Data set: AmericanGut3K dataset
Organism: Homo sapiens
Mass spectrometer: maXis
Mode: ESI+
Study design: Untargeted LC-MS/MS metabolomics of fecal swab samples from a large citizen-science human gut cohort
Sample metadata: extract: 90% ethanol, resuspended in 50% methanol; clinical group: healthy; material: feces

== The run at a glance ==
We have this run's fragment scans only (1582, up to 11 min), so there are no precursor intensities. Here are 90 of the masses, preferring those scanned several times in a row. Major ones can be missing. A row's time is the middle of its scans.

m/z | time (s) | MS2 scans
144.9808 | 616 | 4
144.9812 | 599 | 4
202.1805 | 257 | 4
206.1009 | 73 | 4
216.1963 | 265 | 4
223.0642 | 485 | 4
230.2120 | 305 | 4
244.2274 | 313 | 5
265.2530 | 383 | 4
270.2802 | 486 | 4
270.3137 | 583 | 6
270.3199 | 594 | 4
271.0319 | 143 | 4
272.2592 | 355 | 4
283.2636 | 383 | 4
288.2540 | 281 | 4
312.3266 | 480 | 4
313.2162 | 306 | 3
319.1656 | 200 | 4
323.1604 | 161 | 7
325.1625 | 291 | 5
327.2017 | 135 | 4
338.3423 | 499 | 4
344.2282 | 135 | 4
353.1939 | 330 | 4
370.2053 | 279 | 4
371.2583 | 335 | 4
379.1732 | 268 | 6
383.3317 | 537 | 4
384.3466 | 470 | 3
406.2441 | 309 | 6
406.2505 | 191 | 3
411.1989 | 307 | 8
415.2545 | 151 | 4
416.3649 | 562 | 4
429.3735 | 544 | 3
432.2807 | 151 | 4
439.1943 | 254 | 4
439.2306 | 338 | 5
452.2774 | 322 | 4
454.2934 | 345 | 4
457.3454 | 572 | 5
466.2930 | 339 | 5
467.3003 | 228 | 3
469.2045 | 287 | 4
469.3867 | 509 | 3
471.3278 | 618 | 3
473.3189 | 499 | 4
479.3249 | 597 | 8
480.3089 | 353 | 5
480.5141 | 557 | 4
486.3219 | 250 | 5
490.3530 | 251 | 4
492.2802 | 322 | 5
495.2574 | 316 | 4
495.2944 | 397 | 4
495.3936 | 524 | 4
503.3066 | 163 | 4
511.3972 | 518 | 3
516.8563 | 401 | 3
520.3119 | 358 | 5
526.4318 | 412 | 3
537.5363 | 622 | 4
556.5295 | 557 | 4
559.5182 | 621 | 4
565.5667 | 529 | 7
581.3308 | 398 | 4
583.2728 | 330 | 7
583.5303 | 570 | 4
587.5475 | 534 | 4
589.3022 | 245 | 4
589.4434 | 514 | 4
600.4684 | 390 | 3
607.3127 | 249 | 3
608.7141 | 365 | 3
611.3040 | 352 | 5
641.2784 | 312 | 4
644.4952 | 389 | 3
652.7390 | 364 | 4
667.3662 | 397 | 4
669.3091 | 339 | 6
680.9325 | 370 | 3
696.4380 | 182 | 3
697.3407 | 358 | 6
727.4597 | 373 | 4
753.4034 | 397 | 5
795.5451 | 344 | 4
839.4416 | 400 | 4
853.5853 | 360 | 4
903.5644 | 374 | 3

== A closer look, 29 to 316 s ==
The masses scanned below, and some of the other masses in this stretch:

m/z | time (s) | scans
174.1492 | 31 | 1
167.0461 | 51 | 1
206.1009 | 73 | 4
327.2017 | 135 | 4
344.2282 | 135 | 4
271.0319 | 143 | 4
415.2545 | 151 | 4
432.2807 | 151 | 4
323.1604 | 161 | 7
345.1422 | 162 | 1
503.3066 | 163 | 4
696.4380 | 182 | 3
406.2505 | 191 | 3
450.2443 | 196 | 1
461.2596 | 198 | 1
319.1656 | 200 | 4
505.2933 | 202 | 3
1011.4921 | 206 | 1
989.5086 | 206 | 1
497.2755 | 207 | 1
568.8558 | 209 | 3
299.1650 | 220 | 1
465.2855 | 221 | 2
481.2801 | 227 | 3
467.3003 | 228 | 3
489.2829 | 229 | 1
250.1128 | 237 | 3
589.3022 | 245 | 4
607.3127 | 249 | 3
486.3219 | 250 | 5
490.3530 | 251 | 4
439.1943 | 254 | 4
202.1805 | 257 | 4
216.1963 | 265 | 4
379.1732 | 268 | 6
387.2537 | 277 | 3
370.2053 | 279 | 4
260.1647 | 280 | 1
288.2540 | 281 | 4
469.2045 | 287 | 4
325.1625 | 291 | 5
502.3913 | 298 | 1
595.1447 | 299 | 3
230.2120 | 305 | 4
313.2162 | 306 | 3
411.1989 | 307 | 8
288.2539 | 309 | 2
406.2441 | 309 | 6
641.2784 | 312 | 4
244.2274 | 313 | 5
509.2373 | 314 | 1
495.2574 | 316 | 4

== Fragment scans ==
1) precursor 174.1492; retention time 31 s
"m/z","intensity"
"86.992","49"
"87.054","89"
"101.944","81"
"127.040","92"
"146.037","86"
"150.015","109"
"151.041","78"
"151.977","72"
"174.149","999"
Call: Best ion formula, uncertain: C9H20NO2+.

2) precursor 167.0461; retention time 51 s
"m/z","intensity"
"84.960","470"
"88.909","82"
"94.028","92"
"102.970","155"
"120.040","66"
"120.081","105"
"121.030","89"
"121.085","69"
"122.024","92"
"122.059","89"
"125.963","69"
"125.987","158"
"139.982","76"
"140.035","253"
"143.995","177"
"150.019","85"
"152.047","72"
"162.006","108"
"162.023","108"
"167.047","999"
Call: Best ion formula, uncertain: C7H7N2O3+. This scan alone may not settle the call.

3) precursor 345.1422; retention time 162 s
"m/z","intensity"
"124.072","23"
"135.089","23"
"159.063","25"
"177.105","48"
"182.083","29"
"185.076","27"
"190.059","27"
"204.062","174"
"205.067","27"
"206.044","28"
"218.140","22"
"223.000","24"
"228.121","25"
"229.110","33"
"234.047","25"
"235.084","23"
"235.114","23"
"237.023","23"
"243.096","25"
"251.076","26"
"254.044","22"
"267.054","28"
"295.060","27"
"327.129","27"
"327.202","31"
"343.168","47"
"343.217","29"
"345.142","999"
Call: Best ion formula, uncertain: C16H22N2NaO5+. This ion alone may not settle the call. (p = 0.73).
Assigned peaks:
- 345.142 = precursor
- 251.076 = C10H14NNaO5+•
- 243.096 = C8H16N2NaO5+
- 229.110 = C14H15NO2+•
- 218.140 = C10H20NO4+
- 206.044 = C10H8NO4+
- 204.062 = C9H11NNaO3+
- 182.083 = C12H10N2+•
- 159.063 = C5H12NaO4+
- 135.089 = C6H12N2Na+

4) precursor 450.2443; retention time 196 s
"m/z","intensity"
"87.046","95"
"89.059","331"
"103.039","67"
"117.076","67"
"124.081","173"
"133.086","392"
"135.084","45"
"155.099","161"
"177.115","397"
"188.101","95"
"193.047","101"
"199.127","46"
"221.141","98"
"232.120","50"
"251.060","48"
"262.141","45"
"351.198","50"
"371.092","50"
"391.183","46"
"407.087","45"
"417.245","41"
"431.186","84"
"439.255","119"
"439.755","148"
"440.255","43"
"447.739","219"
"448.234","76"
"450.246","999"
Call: Small ions: 103.039 C4H7O3+, 89.059 C4H9O2+. Possible markers: 89.059 (polyethylene glycol unit).

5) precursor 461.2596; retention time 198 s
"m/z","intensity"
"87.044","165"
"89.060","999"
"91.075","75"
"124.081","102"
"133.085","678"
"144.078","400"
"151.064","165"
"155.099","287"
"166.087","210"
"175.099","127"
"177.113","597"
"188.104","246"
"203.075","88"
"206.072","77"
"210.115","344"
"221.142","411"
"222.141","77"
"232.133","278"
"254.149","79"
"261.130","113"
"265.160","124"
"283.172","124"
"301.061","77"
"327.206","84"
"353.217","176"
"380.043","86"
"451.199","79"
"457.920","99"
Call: Best ion formula, uncertain: C19H41O12+. (p = 0.63).
Assigned peaks:
- 353.217 = C16H33O8+
- 177.113 = C8H17O4+
- 133.085 = C6H13O3+
- 91.075 = C4H11O2+
- 89.060 = C4H9O2+
- 87.044 = C4H7O2+

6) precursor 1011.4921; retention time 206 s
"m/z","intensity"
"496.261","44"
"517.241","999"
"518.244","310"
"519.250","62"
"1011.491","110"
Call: Best ion formula, uncertain: C54H68N8NaO10+. (p = 0.77)

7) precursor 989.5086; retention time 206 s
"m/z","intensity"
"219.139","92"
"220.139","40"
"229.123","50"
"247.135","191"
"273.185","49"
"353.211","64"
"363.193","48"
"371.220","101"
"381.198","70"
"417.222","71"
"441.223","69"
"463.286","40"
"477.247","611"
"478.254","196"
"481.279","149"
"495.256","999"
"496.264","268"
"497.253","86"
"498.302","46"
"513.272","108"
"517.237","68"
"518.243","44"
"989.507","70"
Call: Best ion formula, uncertain: C54H69N8O10+. This ion alone may not settle the call. (p = 0.75).
Assigned peaks:
- 989.507 = precursor
- 353.211 = C23H29O3+
- 273.185 = C18H25O2+
- 247.135 = C15H19O3+
- 229.123 = C15H17O2+
- 219.139 = C14H19O2+

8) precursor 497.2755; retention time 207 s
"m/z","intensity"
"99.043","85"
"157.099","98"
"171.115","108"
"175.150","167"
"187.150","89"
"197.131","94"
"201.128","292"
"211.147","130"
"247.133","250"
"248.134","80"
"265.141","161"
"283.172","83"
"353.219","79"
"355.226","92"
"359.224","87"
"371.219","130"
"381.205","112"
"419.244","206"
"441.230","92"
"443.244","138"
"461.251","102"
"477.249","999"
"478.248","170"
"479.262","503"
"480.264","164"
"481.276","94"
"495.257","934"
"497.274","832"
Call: Best ion formula, uncertain: C26H41O9+. This scan alone may not settle the call.

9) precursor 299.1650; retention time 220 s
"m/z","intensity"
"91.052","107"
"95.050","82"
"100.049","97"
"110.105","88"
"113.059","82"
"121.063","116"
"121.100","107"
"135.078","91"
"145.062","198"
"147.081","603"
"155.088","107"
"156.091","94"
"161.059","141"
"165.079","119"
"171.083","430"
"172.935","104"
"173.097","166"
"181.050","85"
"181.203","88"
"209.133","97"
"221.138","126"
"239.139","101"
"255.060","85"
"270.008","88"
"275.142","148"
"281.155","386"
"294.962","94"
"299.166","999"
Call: The ion is C19H23O3+.

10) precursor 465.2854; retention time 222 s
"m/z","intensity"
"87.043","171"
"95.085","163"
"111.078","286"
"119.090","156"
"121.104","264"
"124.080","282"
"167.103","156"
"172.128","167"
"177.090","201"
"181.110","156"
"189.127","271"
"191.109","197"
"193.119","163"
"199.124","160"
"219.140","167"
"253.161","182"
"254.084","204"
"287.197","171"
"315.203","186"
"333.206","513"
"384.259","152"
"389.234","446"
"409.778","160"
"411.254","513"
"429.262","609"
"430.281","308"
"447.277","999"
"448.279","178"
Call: Neutral losses: H2O to 447.277, 3 H2O to 411.254. Small ions: 95.085 C7H11+, 87.043 C4H7O2+.

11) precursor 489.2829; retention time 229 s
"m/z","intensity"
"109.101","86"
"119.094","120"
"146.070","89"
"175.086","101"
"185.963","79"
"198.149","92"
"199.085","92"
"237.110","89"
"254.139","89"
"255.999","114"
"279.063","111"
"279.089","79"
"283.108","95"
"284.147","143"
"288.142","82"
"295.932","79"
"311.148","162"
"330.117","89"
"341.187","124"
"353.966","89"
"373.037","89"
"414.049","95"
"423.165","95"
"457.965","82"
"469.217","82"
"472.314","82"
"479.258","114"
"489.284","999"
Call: The ion is C26H42NaO7+. This ion alone may not settle the call.

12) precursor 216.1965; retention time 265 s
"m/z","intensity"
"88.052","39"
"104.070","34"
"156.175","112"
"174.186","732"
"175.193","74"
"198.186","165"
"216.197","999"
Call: Ion C12H26NO2+, likely [M+H]+ of C12H25NO2; structure open. (p = 0.97). Class: Carboxylic acids and derivatives.
Ranked candidates for C12H25NO2 [M+H]+:
- 0.20 CCCCCCCCN(CCO)C(C)=O (in silico)
- 0.80 not listed
Assigned peaks:
- 216.197 = precursor
- 198.186 = C12H24NO+ (loss of H2O)
- 174.186 = C10H24NO+ (loss of C2H2O)
- 156.175 = C10H22N+ (loss of C2H4O2)
- 104.070 = C4H10NO2+

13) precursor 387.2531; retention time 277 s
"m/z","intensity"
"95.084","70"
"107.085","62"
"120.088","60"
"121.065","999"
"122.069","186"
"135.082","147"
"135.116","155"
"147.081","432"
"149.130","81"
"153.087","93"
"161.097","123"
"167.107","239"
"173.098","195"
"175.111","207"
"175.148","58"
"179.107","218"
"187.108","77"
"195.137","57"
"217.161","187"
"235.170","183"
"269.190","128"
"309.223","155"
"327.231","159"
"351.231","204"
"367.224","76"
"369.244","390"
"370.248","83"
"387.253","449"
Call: Ion C24H35O4+, likely [M+H]+ of C24H34O4; structure open. (p = 0.96). Class: Steroids and steroid derivatives.
Ranked candidates for C24H34O4 [M+H]+:
- 0.08 CC(C(O)CC(=O)O)C1CCC2C3CCC4=CC(=O)C=CC4(C)C3CCC12C (in silico)
- 0.04 CC(=O)C1(C(C)C(O)O)CCC2C3CCC4=CC(=O)C=CC4(C)C3CCC21C
- 0.04 CCC(O)(O)C1(C(C)=O)CCC2C3CCC4=CC(=O)C=CC4(C)C3CCC21C
- 0.03 CC12C=CC(=O)C=C1CCC1C2CCC2(C)C(C(CO)CCC(=O)O)CCC12
- 0.81 not listed
Assigned peaks:
- 387.253 = precursor
- 369.244 = C24H33O3+ (loss of H2O)
- 351.231 = C24H31O2+ (loss of 2 H2O)
- 327.231 = C22H31O2+ (loss of C2H4O2)
- 309.223 = C22H29O+ (loss of C2H6O3)
- 269.190 = C19H25O+
- 235.170 = C15H23O2+
- 195.137 = C12H19O2+
- 179.107 = C11H15O2+
- 175.148 = C13H19+
- 175.111 = C12H15O+
- 167.107 = C10H15O2+
- 147.081 = C10H11O+
- 135.116 = C10H15+
- 121.065 = C8H9O+
- 107.085 = C8H11+

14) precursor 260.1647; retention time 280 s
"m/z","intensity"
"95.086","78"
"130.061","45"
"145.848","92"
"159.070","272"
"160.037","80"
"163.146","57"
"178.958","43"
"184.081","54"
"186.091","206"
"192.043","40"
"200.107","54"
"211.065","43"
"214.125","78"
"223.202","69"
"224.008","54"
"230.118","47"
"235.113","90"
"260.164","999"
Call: Best ion formula, uncertain: C16H22NO2+.

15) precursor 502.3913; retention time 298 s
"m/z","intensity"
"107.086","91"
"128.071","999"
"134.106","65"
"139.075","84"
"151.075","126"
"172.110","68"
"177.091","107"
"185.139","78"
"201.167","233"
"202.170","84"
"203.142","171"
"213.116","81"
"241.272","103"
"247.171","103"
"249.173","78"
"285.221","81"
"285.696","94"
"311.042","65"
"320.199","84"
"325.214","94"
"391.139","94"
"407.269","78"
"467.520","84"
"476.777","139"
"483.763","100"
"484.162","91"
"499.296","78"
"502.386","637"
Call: Ranked ion formulas (unconfirmed): C28H56NO4S+, score 0.12; C31H52NO4+, score 0.09. Small ions: 107.086 C8H11+.

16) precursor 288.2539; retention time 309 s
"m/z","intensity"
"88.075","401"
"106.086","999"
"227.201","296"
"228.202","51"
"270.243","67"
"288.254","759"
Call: [M+H]+ of C16H33NO3: Lauryl diethanolamide, CCCCCCCCCCCC(=O)N(CCO)CCO, or an isomer much like it. (p = 0.98).
Ranked candidates for C16H33NO3 [M+H]+:
- 0.16 Lauryl diethanolamide, CCCCCCCCCCCC(=O)N(CCO)CCO
- 0.84 not listed
Assigned peaks:
- 288.254 = precursor
- 270.243 = C16H32NO2+ (loss of H2O)
- 227.201 = C14H27O2+ (loss of C2H7NO)
- 106.086 = C4H12NO2+
- 88.075 = C4H10NO+

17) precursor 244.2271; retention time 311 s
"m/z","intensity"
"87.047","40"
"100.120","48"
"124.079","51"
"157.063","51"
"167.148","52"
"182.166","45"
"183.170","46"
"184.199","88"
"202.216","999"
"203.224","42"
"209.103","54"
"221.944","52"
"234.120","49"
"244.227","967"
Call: Ion C14H30NO2+, likely [M+H]+ of C14H29NO2; structure open. (p = 0.90).
Ranked candidates for C14H29NO2 [M+H]+:
- 0.07 N-(12-hydroxydodecyl)acetamide, CC(=O)NCCCCCCCCCCCCO
- 0.04 N-dodecyl-N-hydroxyacetamide, CCCCCCCCCCCCN(O)C(C)=O
- 0.89 not listed
Assigned peaks:
- 244.227 = precursor
- 202.216 = C12H28NO+ (loss of C2H2O)

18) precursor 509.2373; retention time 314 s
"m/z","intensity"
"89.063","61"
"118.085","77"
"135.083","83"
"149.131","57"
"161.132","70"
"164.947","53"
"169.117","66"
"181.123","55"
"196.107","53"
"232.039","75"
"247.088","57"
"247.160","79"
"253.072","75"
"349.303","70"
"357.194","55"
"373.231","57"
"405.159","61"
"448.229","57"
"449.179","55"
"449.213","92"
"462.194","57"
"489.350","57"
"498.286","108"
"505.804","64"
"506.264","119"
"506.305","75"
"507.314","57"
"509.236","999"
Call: Best ion formula, uncertain: C24H38NaO10+. This scan alone may not settle the call.

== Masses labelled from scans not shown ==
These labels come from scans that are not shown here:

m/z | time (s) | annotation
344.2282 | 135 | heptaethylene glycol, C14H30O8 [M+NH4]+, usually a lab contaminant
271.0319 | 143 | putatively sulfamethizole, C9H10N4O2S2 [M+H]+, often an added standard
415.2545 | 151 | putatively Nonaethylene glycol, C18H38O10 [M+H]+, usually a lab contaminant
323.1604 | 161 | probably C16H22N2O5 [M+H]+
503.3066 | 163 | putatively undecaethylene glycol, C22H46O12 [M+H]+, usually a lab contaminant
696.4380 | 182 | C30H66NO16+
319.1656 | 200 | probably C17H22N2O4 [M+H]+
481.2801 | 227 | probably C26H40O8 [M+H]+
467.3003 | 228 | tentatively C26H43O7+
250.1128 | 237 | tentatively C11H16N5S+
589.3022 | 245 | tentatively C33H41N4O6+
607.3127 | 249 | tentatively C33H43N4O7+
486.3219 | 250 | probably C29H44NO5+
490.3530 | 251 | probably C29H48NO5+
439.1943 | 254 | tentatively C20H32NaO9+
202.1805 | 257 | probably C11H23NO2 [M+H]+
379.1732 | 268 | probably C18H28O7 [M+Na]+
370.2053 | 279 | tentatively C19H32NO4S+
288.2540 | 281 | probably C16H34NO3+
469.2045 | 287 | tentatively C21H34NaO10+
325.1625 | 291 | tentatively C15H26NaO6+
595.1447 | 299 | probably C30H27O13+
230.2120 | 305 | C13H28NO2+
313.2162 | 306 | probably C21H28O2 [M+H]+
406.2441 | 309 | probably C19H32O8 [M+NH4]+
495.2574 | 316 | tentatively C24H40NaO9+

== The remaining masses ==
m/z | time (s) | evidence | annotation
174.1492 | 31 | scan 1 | tentatively C9H20NO2+
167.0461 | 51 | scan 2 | tentatively C7H7N2O3+
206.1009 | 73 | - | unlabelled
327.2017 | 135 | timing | probably [M+H]+ of the molecule that gives 344.2282 (heptaethylene glycol), usually a lab contaminant
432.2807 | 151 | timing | probably [M+NH4]+ of the molecule that gives 415.2545 (putatively Nonaethylene glycol), usually a lab contaminant
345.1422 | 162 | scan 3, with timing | probably [M+Na]+ of the molecule that gives 323.1604 (C16H22N2O5)
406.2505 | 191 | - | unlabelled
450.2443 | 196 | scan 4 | unlabelled
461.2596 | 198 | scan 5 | tentatively C19H41O12+
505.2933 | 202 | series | probably a PEG-type polymer or detergent, one of a series with steps of C2H4O
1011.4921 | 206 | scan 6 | tentatively C54H68N8NaO10+
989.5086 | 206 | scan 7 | tentatively C54H69N8O10+
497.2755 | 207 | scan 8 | tentatively C26H41O9+
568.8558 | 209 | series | probably a PEG-type polymer or detergent, one of a series with steps of C2H4O
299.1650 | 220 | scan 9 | probably C19H23O3+
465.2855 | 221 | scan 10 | unlabelled
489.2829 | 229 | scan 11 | probably C26H42NaO7+
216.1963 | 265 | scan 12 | probably C12H25NO2 [M+H]+
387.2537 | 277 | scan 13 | probably C24H34O4 [M+H]+
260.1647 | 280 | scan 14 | tentatively C16H22NO2+
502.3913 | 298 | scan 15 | unlabelled
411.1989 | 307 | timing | probably [M+Na]+ of the molecule that gives 406.2441 (C19H32O8)
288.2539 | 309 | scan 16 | Lauryl diethanolamide or an isomer, C16H33NO3 [M+H]+, usually a lab contaminant
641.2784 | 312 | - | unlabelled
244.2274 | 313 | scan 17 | probably C14H29NO2 [M+H]+
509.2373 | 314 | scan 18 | tentatively C24H38NaO10+

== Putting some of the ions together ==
- At 135 s, 2 masses probably come from one molecule, heptaethylene glycol (C14H30O8), usually a lab contaminant: 344.2282 [M+NH4]+ and 327.2017 [M+H]+.
- At 151 s, 2 masses probably come from one molecule, putatively Nonaethylene glycol (C18H38O10), usually a lab contaminant: 415.2545 [M+H]+ and 432.2807 [M+NH4]+.
- At 161 s, 2 masses probably come from one molecule, C16H22N2O5: 323.1604 [M+H]+ and 345.1422 [M+Na]+.
- At 309 s, 2 masses probably come from one molecule, C19H32O8: 406.2441 [M+NH4]+ and 411.1989 [M+Na]+.